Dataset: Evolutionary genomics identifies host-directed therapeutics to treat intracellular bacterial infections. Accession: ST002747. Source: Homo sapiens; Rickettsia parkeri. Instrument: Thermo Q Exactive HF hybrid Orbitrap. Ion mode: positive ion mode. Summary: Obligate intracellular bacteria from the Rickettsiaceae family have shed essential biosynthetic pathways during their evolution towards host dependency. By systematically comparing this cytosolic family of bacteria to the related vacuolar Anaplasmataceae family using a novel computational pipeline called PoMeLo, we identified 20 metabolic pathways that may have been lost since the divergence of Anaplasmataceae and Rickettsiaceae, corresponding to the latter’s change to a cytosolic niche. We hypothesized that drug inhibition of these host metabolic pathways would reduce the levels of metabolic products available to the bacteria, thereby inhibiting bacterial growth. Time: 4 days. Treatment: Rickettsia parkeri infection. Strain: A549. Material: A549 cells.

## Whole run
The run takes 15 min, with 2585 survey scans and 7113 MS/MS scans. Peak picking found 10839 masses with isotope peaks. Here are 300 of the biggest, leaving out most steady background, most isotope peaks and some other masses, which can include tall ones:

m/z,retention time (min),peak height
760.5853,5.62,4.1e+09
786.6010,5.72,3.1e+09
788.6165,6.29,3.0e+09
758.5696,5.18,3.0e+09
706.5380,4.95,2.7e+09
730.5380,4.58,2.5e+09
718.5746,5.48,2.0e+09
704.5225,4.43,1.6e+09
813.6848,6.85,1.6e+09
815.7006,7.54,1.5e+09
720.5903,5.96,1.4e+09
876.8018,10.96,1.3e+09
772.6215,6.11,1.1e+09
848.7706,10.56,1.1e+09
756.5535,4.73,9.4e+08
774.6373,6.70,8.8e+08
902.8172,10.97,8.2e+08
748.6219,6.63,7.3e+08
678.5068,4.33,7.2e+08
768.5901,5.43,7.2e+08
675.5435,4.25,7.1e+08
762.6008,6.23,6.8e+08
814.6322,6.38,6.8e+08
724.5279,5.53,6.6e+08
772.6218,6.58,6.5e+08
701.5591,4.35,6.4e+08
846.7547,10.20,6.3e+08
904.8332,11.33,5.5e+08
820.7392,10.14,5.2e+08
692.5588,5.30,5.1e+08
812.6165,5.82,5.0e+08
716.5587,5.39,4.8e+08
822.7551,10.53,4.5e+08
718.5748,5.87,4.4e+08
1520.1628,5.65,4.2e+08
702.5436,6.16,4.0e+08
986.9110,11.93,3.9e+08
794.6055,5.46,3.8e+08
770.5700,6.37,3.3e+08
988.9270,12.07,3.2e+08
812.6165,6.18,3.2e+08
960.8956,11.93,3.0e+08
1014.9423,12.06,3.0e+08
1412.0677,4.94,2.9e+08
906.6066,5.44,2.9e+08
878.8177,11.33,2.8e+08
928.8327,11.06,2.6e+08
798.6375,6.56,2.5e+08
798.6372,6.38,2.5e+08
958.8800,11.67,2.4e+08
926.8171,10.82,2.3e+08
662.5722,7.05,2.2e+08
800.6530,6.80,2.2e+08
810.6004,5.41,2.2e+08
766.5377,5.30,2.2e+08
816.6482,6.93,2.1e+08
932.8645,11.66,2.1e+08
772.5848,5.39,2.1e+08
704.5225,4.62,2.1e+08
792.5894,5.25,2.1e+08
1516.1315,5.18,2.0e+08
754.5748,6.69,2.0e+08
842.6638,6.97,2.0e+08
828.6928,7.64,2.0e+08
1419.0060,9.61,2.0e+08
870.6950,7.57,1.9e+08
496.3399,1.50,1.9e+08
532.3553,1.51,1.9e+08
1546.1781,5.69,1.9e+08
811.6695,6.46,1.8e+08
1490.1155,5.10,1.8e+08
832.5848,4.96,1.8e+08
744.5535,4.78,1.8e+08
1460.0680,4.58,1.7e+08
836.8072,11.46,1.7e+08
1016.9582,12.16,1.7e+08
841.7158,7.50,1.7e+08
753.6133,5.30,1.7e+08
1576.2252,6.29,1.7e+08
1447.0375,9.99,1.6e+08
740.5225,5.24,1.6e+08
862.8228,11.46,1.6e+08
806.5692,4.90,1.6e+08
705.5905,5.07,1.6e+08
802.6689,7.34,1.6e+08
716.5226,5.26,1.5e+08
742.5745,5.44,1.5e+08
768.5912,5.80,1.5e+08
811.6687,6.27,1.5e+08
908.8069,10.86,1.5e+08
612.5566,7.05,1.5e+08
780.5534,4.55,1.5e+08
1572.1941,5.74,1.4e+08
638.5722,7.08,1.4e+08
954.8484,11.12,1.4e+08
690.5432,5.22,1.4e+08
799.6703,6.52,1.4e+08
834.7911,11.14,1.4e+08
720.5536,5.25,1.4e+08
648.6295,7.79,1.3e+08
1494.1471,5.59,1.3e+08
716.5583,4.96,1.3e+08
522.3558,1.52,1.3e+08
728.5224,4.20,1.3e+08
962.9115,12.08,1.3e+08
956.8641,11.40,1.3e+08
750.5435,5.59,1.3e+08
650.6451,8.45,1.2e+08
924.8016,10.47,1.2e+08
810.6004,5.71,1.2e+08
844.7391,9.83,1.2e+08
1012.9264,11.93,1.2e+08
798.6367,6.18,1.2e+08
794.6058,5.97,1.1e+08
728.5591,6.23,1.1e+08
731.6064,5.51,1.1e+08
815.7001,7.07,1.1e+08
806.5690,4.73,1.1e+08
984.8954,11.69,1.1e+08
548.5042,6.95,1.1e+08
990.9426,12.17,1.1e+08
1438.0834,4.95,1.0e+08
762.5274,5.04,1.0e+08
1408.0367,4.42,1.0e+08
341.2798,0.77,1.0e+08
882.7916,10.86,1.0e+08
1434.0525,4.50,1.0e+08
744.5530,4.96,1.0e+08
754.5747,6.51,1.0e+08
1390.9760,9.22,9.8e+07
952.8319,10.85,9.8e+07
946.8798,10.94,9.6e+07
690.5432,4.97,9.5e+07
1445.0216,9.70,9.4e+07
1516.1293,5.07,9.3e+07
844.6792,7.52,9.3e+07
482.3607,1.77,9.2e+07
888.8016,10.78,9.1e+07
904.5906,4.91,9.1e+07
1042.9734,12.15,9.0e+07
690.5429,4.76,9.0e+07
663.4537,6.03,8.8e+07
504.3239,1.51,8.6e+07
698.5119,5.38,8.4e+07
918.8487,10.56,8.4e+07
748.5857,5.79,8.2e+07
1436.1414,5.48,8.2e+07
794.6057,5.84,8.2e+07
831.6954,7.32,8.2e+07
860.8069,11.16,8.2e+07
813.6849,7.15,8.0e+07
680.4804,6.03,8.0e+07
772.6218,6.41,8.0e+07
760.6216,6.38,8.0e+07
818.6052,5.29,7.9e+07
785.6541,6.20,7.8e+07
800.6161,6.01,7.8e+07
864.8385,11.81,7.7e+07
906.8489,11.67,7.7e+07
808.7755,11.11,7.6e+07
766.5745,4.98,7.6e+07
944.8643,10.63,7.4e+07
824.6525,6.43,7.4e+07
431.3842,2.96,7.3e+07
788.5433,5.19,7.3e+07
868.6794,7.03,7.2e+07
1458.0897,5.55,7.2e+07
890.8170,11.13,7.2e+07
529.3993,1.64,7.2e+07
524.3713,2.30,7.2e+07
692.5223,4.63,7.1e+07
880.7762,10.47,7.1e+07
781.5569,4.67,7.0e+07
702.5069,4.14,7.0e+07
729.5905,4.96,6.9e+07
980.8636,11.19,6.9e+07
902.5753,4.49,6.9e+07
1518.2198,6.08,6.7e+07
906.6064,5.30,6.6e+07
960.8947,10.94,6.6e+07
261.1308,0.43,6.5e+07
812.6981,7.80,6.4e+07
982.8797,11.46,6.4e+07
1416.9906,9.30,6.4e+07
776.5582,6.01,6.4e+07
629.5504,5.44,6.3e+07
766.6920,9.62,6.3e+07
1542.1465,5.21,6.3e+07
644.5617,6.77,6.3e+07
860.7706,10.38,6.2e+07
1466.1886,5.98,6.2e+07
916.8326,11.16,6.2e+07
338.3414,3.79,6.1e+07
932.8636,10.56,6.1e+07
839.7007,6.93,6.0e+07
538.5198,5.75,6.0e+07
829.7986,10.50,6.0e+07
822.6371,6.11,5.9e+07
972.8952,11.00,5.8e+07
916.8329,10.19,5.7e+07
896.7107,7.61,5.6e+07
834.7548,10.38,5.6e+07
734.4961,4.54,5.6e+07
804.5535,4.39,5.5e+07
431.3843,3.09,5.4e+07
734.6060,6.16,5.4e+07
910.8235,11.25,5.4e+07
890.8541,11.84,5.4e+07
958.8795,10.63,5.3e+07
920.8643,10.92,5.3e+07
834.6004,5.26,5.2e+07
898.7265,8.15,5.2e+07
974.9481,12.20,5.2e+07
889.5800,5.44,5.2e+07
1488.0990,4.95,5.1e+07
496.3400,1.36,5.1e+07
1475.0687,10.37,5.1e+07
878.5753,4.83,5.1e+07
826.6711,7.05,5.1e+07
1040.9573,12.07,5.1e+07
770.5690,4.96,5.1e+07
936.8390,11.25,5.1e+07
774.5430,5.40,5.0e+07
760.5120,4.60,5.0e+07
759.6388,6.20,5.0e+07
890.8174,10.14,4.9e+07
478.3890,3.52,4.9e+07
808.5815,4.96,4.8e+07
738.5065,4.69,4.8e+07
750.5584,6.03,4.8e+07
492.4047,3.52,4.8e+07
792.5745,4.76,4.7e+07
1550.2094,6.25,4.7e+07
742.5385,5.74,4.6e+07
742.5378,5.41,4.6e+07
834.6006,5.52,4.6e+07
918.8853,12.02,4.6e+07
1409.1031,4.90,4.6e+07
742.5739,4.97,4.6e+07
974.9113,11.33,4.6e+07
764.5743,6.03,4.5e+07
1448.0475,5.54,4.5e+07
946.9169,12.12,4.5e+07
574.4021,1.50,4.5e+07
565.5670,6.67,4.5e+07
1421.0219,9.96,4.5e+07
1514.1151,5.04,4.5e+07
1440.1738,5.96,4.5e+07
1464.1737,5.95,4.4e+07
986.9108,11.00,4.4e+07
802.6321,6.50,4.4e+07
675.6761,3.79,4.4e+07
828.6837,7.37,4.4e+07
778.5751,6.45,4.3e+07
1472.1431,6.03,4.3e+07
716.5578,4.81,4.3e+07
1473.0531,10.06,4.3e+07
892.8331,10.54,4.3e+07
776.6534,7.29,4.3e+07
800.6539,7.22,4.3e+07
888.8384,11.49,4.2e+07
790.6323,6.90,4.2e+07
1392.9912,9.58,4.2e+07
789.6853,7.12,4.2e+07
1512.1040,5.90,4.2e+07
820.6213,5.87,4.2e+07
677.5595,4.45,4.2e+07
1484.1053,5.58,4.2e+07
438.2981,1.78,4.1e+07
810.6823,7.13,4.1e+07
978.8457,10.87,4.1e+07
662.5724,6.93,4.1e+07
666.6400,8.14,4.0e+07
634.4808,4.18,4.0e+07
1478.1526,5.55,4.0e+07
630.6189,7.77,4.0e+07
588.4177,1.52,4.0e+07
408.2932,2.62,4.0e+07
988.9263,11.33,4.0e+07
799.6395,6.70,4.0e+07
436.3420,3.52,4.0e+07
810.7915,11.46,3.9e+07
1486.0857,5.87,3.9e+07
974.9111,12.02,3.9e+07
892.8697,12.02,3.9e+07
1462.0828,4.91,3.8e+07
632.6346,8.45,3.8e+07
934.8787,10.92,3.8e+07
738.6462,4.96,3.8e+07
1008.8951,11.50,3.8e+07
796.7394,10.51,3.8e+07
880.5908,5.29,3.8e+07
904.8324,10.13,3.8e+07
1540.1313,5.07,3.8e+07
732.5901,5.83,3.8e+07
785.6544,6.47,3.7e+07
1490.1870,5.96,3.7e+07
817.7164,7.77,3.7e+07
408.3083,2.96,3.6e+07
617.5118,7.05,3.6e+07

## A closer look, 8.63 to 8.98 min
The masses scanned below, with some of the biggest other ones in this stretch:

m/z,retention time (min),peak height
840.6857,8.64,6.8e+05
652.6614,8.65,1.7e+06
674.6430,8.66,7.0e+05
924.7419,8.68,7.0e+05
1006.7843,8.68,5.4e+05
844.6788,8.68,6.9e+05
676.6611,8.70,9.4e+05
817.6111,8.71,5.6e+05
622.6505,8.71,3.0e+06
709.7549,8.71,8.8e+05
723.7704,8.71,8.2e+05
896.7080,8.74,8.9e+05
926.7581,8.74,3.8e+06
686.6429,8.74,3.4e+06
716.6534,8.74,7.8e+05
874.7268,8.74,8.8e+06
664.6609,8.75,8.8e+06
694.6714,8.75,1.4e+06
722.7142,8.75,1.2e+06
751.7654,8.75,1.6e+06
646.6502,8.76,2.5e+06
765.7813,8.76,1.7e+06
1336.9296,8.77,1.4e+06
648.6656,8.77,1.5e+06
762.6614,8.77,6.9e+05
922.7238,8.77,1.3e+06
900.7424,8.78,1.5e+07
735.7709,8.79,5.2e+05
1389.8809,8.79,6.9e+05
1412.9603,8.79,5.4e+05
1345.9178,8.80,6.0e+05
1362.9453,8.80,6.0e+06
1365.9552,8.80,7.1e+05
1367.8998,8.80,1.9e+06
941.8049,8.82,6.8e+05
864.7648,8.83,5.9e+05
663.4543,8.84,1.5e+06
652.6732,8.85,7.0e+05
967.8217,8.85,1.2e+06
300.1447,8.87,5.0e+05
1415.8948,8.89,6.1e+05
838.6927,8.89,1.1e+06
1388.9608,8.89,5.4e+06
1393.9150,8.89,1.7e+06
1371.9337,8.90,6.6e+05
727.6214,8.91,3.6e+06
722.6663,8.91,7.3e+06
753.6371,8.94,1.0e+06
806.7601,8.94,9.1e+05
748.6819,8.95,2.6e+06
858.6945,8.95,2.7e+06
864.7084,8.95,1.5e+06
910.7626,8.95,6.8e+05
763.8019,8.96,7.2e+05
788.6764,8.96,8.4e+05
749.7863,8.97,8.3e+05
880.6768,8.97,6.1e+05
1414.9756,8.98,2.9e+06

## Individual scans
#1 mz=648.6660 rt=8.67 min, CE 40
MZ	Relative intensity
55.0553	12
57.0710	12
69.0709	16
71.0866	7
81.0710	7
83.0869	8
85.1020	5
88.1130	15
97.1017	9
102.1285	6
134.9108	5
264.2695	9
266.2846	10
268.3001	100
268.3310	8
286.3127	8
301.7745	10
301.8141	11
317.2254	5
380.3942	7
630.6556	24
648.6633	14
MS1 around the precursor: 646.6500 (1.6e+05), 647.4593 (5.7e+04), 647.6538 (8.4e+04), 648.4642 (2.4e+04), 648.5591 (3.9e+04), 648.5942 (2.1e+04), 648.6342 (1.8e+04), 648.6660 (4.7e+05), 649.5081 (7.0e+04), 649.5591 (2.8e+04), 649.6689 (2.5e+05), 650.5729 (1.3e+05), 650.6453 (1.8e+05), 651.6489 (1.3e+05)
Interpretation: Best ion formula, uncertain: C43H86NO2+. This scan alone may not settle the call.

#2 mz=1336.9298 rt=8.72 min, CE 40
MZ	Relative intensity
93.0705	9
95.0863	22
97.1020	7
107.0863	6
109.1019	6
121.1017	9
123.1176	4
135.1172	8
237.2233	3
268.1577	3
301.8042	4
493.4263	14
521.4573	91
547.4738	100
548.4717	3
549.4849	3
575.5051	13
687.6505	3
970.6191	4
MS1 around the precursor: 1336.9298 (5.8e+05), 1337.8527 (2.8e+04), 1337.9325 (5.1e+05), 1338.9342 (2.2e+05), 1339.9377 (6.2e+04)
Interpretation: By mass alone: 135.1172 C10H15+, 121.1017 C9H13+, 97.1020 C7H13+, 95.0863 C7H11+, 93.0705 C7H9+.

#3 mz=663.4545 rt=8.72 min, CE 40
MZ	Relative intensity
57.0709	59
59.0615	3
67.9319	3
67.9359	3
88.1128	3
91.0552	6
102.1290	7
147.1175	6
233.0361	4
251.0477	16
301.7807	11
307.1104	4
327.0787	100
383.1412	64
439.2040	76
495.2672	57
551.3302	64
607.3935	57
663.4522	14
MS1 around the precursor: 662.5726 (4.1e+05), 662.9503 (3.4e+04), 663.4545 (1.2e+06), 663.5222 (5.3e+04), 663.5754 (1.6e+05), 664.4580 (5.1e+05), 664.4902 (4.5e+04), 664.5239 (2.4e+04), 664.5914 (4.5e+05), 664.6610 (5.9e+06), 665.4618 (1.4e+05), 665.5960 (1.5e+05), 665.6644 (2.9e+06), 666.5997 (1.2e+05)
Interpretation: By mass alone: 147.1175 C11H15+, 102.1290 C6H16N+, 91.0552 C7H7+.

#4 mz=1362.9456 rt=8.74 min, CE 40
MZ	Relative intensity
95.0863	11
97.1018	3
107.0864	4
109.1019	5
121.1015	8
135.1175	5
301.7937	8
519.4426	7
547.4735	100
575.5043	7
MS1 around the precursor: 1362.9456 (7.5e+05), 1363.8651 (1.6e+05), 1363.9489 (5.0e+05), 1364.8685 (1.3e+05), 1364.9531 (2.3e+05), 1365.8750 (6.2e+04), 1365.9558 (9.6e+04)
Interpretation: By mass alone: 121.1015 C9H13+, 109.1019 C8H13+, 95.0863 C7H11+.

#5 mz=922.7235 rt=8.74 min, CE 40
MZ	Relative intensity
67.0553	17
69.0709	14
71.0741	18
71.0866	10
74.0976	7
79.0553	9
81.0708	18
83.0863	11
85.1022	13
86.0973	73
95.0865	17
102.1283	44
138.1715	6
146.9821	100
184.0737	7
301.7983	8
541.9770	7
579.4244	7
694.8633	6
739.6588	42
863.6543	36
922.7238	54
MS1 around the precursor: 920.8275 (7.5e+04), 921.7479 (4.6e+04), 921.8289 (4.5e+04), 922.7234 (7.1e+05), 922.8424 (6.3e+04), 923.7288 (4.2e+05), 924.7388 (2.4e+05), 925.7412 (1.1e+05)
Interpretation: Losses from the precursor: C3H9N to 863.6543. By mass alone: 102.1283 C6H16N+, 95.0865 C7H11+, 86.0973 C5H12N+, 81.0708 C6H9+, 69.0709 C5H9+.

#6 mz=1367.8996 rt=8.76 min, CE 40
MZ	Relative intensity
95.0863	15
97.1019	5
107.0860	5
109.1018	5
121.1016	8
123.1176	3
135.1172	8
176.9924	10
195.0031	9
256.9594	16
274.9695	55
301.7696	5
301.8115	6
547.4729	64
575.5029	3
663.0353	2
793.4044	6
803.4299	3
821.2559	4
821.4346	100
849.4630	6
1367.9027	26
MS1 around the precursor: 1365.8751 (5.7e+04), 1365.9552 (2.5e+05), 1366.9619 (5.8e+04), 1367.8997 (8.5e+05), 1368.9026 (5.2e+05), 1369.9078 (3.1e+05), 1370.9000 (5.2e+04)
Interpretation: Fragments: 256.9594 C3H8NaO8P2+, 195.0031 C3H9NaO6P+, 95.0863 C7H11+. Best ion formula, uncertain: C73H134NaO17P2+. Much of the strong signal is not assigned to this ion.

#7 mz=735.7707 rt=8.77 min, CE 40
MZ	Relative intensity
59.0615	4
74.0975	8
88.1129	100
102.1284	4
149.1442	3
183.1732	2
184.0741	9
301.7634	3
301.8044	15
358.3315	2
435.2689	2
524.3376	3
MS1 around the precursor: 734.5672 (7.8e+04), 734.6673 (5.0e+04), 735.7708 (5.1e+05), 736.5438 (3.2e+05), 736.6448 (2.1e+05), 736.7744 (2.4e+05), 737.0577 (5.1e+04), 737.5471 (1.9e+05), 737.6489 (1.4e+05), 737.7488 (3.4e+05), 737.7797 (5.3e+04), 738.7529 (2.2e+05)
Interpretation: By mass alone: 88.1129 C5H14N+. Formula candidates: C48H99N2O2+ 0.36.

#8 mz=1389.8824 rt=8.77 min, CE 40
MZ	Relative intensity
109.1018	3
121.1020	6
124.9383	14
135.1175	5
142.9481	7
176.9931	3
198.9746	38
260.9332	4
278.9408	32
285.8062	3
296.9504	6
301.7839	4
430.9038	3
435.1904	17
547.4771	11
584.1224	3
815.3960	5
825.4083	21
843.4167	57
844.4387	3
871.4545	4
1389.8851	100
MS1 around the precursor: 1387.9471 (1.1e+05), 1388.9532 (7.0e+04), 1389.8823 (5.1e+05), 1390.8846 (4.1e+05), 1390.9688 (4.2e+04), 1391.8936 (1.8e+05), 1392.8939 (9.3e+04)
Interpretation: Appears at about the same time as scan 6, and together they fit one molecule, C73H134O17P2, as [M+Na]+ there and [M+2Na-H]+ here. From this scan alone: By mass alone: 135.1175 C10H15+, 121.1020 C9H13+, 109.1018 C8H13+.

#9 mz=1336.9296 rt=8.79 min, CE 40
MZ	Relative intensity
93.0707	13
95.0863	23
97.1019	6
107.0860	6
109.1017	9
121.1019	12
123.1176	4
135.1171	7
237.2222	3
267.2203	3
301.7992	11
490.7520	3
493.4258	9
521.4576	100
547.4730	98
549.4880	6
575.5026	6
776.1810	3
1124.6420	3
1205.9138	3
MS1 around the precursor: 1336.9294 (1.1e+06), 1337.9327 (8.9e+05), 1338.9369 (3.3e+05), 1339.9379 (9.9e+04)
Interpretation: By mass alone: 135.1171 C10H15+, 121.1019 C9H13+, 109.1017 C8H13+, 95.0863 C7H11+, 93.0707 C7H9+.

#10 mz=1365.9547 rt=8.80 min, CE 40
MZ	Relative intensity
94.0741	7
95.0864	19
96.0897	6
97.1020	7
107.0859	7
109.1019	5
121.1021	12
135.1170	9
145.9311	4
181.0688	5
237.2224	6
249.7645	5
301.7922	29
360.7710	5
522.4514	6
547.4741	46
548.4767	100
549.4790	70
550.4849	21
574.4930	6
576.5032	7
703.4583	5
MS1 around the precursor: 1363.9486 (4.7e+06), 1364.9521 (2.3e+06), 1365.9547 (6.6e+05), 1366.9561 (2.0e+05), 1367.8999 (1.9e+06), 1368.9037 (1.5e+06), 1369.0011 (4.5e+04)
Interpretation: By mass alone: 121.1021 C9H13+, 109.1019 C8H13+, 107.0859 C8H11+, 97.1020 C7H13+, 95.0864 C7H11+.

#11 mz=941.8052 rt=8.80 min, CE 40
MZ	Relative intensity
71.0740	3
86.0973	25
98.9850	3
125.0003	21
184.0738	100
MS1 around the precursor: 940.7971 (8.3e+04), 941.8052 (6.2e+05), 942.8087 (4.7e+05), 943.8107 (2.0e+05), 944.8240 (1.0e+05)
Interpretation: Best ion formula, uncertain: C55H110N2O7P+.

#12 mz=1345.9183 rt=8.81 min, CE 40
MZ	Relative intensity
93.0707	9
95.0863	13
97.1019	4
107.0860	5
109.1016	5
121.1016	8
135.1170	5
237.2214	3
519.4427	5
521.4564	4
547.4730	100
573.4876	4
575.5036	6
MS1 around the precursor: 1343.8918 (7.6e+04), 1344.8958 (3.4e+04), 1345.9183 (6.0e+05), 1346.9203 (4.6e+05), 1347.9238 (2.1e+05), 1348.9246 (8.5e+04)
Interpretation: Appears at about the same time as scan 6, and together they fit one molecule, C73H134O17P2, as [M+Na]+ there and [M+H]+ here. That would make the ion C73H135O17P2+.

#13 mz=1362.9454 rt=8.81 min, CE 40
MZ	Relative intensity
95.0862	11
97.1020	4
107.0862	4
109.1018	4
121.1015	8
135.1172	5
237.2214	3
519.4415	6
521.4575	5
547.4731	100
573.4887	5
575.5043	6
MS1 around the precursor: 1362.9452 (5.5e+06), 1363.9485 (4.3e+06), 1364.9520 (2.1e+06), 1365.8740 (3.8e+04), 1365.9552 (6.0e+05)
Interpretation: Comes out with scan 6, and the two masses fit one molecule, C73H134O17P2, as [M+Na]+ there and [M+NH4]+ here. Without that clue: By mass alone: 135.1172 C10H15+, 121.1015 C9H13+, 95.0862 C7H11+.

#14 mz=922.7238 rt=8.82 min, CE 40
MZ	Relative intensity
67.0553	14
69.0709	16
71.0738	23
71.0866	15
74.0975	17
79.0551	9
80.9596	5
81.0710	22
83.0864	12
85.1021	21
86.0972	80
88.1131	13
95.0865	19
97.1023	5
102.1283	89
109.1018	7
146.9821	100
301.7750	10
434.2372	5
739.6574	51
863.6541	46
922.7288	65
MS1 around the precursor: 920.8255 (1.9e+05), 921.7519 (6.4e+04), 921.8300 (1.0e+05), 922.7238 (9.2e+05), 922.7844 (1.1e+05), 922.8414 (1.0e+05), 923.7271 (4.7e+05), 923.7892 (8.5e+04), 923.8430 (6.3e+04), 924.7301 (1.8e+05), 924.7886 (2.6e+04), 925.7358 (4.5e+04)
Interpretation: Losses from the precursor: C3H9N to 863.6541. Assigned ions: 146.9821 C2H5NaO4P+, 102.1283 C6H16N+, 86.0972 C5H12N+. Probably PC 44:1, C52H102NO8P, as [M+Na]+.

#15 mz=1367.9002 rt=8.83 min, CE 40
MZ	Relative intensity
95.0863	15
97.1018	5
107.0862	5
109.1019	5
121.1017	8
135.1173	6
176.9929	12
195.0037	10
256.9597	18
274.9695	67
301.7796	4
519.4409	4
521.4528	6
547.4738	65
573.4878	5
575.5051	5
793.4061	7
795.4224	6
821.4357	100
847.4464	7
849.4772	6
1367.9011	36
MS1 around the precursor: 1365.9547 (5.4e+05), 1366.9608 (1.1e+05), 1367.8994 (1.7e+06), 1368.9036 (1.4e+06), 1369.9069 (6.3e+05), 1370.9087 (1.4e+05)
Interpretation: Peaks explained: 256.9597 C3H8NaO8P2+, 195.0037 C3H9NaO6P+, 176.9929 C3H7NaO5P+, 95.0863 C7H11+. Best ion formula, uncertain: C73H134NaO17P2+. Much of the strong signal is not assigned to this ion.

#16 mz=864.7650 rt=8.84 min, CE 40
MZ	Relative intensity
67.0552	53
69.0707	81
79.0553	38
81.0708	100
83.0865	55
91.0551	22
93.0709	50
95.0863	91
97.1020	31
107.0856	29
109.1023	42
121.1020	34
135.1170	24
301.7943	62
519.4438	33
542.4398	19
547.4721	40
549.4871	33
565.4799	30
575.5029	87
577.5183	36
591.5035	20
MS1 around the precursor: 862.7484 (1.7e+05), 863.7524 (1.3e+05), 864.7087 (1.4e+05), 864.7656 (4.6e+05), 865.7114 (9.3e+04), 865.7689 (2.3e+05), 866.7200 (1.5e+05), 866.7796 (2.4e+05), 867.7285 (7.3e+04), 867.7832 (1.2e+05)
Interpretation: Fragment formulas: 95.0863 C7H11+, 93.0709 C7H9+, 83.0865 C6H11+, 81.0708 C6H9+, 69.0707 C5H9+, 67.0552 C5H7+. Ion C53H102NO7+, likely [M+NH4]+ of C53H98O7; structure open.

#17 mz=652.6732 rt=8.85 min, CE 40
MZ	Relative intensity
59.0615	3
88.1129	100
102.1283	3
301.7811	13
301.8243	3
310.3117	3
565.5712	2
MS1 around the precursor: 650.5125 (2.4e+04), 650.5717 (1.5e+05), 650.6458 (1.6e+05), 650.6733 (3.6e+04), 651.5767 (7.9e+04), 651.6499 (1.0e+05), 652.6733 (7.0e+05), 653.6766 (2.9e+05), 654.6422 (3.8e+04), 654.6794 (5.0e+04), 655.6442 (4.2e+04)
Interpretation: By mass alone: 88.1129 C5H14N+. Formula candidates: C41H86N3O2+ 0.12.

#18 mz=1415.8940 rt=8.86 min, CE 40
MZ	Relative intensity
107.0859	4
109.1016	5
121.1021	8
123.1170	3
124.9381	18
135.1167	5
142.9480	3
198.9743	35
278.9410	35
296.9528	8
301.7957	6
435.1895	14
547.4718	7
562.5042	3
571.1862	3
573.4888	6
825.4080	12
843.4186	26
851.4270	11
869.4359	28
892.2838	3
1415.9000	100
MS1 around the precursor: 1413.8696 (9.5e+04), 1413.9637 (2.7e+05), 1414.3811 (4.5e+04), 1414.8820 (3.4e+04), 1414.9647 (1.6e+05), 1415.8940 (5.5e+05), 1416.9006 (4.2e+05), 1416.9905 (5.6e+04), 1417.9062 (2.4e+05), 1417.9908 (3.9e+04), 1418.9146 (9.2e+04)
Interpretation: By mass alone: 121.1021 C9H13+, 109.1016 C8H13+, 107.0859 C8H11+.

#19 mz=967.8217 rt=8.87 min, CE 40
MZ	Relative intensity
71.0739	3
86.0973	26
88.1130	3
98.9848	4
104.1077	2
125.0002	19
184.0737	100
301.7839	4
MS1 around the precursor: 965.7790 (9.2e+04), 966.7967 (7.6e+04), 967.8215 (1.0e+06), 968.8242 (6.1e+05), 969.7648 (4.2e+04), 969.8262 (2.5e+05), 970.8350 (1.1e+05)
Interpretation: Best ion formula, uncertain: C57H112N2O7P+.

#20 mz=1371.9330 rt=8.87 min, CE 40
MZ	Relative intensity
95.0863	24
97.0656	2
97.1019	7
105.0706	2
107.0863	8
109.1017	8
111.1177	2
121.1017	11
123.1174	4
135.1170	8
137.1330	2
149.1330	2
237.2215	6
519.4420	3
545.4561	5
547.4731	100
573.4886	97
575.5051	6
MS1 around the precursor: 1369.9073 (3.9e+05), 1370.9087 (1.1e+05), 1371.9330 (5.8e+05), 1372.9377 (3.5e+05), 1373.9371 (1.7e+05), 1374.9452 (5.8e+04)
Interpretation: Best ion formula, uncertain: C75H137O17P2+. Another ion of the same compound would help confirm this. Much of the strong signal is not assigned to this ion.

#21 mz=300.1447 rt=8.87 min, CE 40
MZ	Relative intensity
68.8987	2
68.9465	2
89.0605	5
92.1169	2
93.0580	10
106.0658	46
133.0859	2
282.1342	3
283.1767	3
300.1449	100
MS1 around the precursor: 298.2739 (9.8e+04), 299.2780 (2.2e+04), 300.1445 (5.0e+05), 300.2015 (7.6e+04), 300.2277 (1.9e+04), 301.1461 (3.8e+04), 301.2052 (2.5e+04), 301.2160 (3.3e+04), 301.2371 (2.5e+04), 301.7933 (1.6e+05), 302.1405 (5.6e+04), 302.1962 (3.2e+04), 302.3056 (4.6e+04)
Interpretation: Formula candidates: C14H22NO6+ 0.77. Top candidate: [M+H]+ of C14H21NO6. Under C14H22NO6+: assigned ions: 133.0859 C6H13O3+, 106.0658 C7H8N+, 89.0605 C4H9O2+.

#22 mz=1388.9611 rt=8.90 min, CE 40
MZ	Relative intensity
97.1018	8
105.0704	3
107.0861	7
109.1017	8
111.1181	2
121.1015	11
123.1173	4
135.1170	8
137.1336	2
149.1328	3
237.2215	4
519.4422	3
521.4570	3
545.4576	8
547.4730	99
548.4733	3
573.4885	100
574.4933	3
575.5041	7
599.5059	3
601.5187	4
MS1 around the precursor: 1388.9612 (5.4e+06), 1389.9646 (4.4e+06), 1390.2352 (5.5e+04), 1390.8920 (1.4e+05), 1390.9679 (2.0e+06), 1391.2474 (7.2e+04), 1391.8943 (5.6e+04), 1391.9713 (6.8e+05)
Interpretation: Elutes with scan 20, and the two masses fit one molecule, C75H136O17P2, as [M+H]+ there and [M+NH4]+ here. That would make the ion C75H140NO17P2+.

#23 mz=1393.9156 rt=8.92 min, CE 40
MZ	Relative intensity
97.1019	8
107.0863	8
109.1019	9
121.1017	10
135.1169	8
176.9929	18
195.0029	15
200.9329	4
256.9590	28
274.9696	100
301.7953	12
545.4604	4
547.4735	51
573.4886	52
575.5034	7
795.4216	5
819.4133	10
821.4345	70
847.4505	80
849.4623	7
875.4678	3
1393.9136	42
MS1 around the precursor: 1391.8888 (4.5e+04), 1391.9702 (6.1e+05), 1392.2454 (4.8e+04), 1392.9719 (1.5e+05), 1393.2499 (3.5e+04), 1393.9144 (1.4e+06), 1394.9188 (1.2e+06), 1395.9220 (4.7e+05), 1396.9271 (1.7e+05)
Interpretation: Comes out with scan 20, and together they fit one molecule, C75H136O17P2, as [M+H]+ there and [M+Na]+ here. Assigned product ions: 176.9929 C3H7NaO5P+, 121.1017 C9H13+. A weak lead: CL 66:5, C75H136O17P2, [M+Na]+. Much of the strong signal is not assigned to this ion.

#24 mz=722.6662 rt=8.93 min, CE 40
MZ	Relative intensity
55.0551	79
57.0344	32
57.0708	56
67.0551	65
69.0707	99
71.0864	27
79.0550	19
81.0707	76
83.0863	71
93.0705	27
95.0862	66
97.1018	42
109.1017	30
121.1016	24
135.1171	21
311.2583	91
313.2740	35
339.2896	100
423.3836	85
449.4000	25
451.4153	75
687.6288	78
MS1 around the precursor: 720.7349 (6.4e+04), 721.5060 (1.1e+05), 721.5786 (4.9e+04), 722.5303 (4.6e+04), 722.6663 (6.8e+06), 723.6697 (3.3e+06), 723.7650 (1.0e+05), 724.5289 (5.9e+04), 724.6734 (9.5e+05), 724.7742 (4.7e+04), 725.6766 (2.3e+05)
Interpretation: Assigned ions: 83.0863 C6H11+, 81.0707 C6H9+, 69.0707 C5H9+, 55.0551 C4H7+. The ion is C45H88NO5+.

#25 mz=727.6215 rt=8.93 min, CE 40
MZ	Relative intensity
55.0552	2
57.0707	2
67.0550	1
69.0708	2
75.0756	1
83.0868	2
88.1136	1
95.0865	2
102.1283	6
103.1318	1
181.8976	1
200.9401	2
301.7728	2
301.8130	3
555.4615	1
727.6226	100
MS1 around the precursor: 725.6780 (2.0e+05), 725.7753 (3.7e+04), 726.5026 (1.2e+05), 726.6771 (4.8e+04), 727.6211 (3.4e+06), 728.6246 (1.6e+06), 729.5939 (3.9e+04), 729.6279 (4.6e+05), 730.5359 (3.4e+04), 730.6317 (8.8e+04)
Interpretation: The ion is C45H84NaO5+. Another ion of the same compound would help confirm this.

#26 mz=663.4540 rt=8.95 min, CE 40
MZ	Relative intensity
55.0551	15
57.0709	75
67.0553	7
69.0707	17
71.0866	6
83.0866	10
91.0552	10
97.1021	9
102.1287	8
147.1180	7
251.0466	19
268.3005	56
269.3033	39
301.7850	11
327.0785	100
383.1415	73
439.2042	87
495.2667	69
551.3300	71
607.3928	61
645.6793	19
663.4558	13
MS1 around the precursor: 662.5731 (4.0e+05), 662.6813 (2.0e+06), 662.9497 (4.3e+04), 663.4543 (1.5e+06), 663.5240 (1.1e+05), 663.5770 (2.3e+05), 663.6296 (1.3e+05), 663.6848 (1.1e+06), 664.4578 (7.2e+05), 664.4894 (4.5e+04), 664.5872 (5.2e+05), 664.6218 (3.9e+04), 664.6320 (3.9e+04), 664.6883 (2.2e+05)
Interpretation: By mass alone: 97.1021 C7H13+, 91.0552 C7H7+, 83.0866 C6H11+, 69.0707 C5H9+, 55.0551 C4H7+. The spectrum may be mixed.

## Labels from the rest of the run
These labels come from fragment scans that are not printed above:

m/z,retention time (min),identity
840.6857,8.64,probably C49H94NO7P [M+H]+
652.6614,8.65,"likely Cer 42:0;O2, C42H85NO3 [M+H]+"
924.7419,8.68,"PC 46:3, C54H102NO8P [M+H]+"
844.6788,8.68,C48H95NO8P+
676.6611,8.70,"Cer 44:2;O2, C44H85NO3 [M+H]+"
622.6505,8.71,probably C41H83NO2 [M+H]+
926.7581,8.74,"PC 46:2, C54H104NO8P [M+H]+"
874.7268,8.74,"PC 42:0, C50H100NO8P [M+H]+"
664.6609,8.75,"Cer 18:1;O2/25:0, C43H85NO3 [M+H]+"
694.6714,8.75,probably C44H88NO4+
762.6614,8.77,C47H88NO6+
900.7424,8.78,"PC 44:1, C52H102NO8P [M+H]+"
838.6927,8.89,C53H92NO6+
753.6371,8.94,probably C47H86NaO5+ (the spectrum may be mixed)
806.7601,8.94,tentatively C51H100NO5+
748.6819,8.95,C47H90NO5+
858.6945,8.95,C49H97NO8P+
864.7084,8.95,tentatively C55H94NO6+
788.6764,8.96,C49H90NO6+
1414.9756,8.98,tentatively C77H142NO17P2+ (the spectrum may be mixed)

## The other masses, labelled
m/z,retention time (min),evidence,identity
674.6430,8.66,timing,probably [M+Na]+ of the molecule that gives 652.6614 (likely Cer 42:0;O2)
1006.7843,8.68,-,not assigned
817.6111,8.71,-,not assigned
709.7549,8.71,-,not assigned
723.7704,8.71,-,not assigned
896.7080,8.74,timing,probably [M+Na]+ of the molecule that gives 874.7268 (PC 42:0)
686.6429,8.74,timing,probably [M+Na]+ of the molecule that gives 664.6609 (Cer 18:1;O2/25:0)
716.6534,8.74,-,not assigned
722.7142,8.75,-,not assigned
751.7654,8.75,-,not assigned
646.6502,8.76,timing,probably [M+H-H2O]+ of the molecule that gives 664.6609 (Cer 18:1;O2/25:0)
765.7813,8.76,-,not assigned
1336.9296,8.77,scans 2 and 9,not assigned
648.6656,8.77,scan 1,tentatively C43H86NO2+
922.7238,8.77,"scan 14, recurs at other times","likely PC 44:1, C52H102NO8P [M+Na]+ (perhaps background, or a peak's tail)"
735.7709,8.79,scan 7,not assigned
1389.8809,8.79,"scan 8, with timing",probably [M+2Na-H]+ of the molecule that gives 1367.8998 (tentatively C73H134O17P2)
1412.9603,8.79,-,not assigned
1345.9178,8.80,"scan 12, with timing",probably [M+H]+ of the molecule that gives 1367.8998 (tentatively C73H134O17P2)
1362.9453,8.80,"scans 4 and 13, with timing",probably [M+NH4]+ of the molecule that gives 1367.8998 (tentatively C73H134O17P2)
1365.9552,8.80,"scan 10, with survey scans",probably an isotope peak of 1362.9453
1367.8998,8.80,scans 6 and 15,"tentatively C73H134NaO17P2+ (the spectrum may be mixed), which with 1345.9178, 1362.9453 and 1389.8809 fits [M+Na]+ of C73H134O17P2"
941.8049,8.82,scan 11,tentatively C55H110N2O7P+
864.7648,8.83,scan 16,probably C53H98O7 [M+NH4]+
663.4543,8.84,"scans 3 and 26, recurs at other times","not assigned (perhaps background, or a peak's tail)"
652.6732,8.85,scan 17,not assigned
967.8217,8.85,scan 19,tentatively C57H112N2O7P+
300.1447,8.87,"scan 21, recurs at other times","not assigned (perhaps background, or a peak's tail)"
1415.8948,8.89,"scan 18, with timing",probably [M+2Na-H]+ of the molecule that gives 1393.9150 (tentatively CL 66:5)
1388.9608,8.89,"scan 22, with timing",probably [M+NH4]+ of the molecule that gives 1393.9150 (tentatively CL 66:5)
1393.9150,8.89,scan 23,"tentatively CL 66:5, C75H136O17P2 [M+Na]+ (the spectrum may be mixed)"
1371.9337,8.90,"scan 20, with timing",probably [M+H]+ of the molecule that gives 1393.9150 (tentatively CL 66:5)
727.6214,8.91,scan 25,probably C45H84NaO5+
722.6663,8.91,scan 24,C45H88NO5+
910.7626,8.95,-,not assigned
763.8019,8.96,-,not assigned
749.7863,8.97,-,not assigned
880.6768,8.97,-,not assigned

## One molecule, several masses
- At 8.65 min, 2 masses probably come from one molecule, likely Cer 42:0;O2 (C42H85NO3): 652.6614 [M+H]+ and 674.6430 [M+Na]+.
- At 8.74 min, 2 masses probably come from one molecule, PC 42:0 (C50H100NO8P): 874.7268 [M+H]+ and 896.7080 [M+Na]+.
- At 8.75 min, 3 masses probably come from one molecule, Cer 18:1;O2/25:0 (C43H85NO3): 664.6609 [M+H]+, 686.6429 [M+Na]+ and 646.6502 [M+H-H2O]+.
- At 8.80 min, 4 masses probably come from one molecule, C73H134O17P2: 1367.8998 [M+Na]+, 1345.9178 [M+H]+, 1362.9453 [M+NH4]+ and 1389.8809 [M+2Na-H]+.
- At 8.89 min, 4 masses probably come from one molecule, tentatively CL 66:5 (C75H136O17P2): 1393.9150 [M+Na]+, 1371.9337 [M+H]+, 1388.9608 [M+NH4]+ and 1415.8948 [M+2Na-H]+.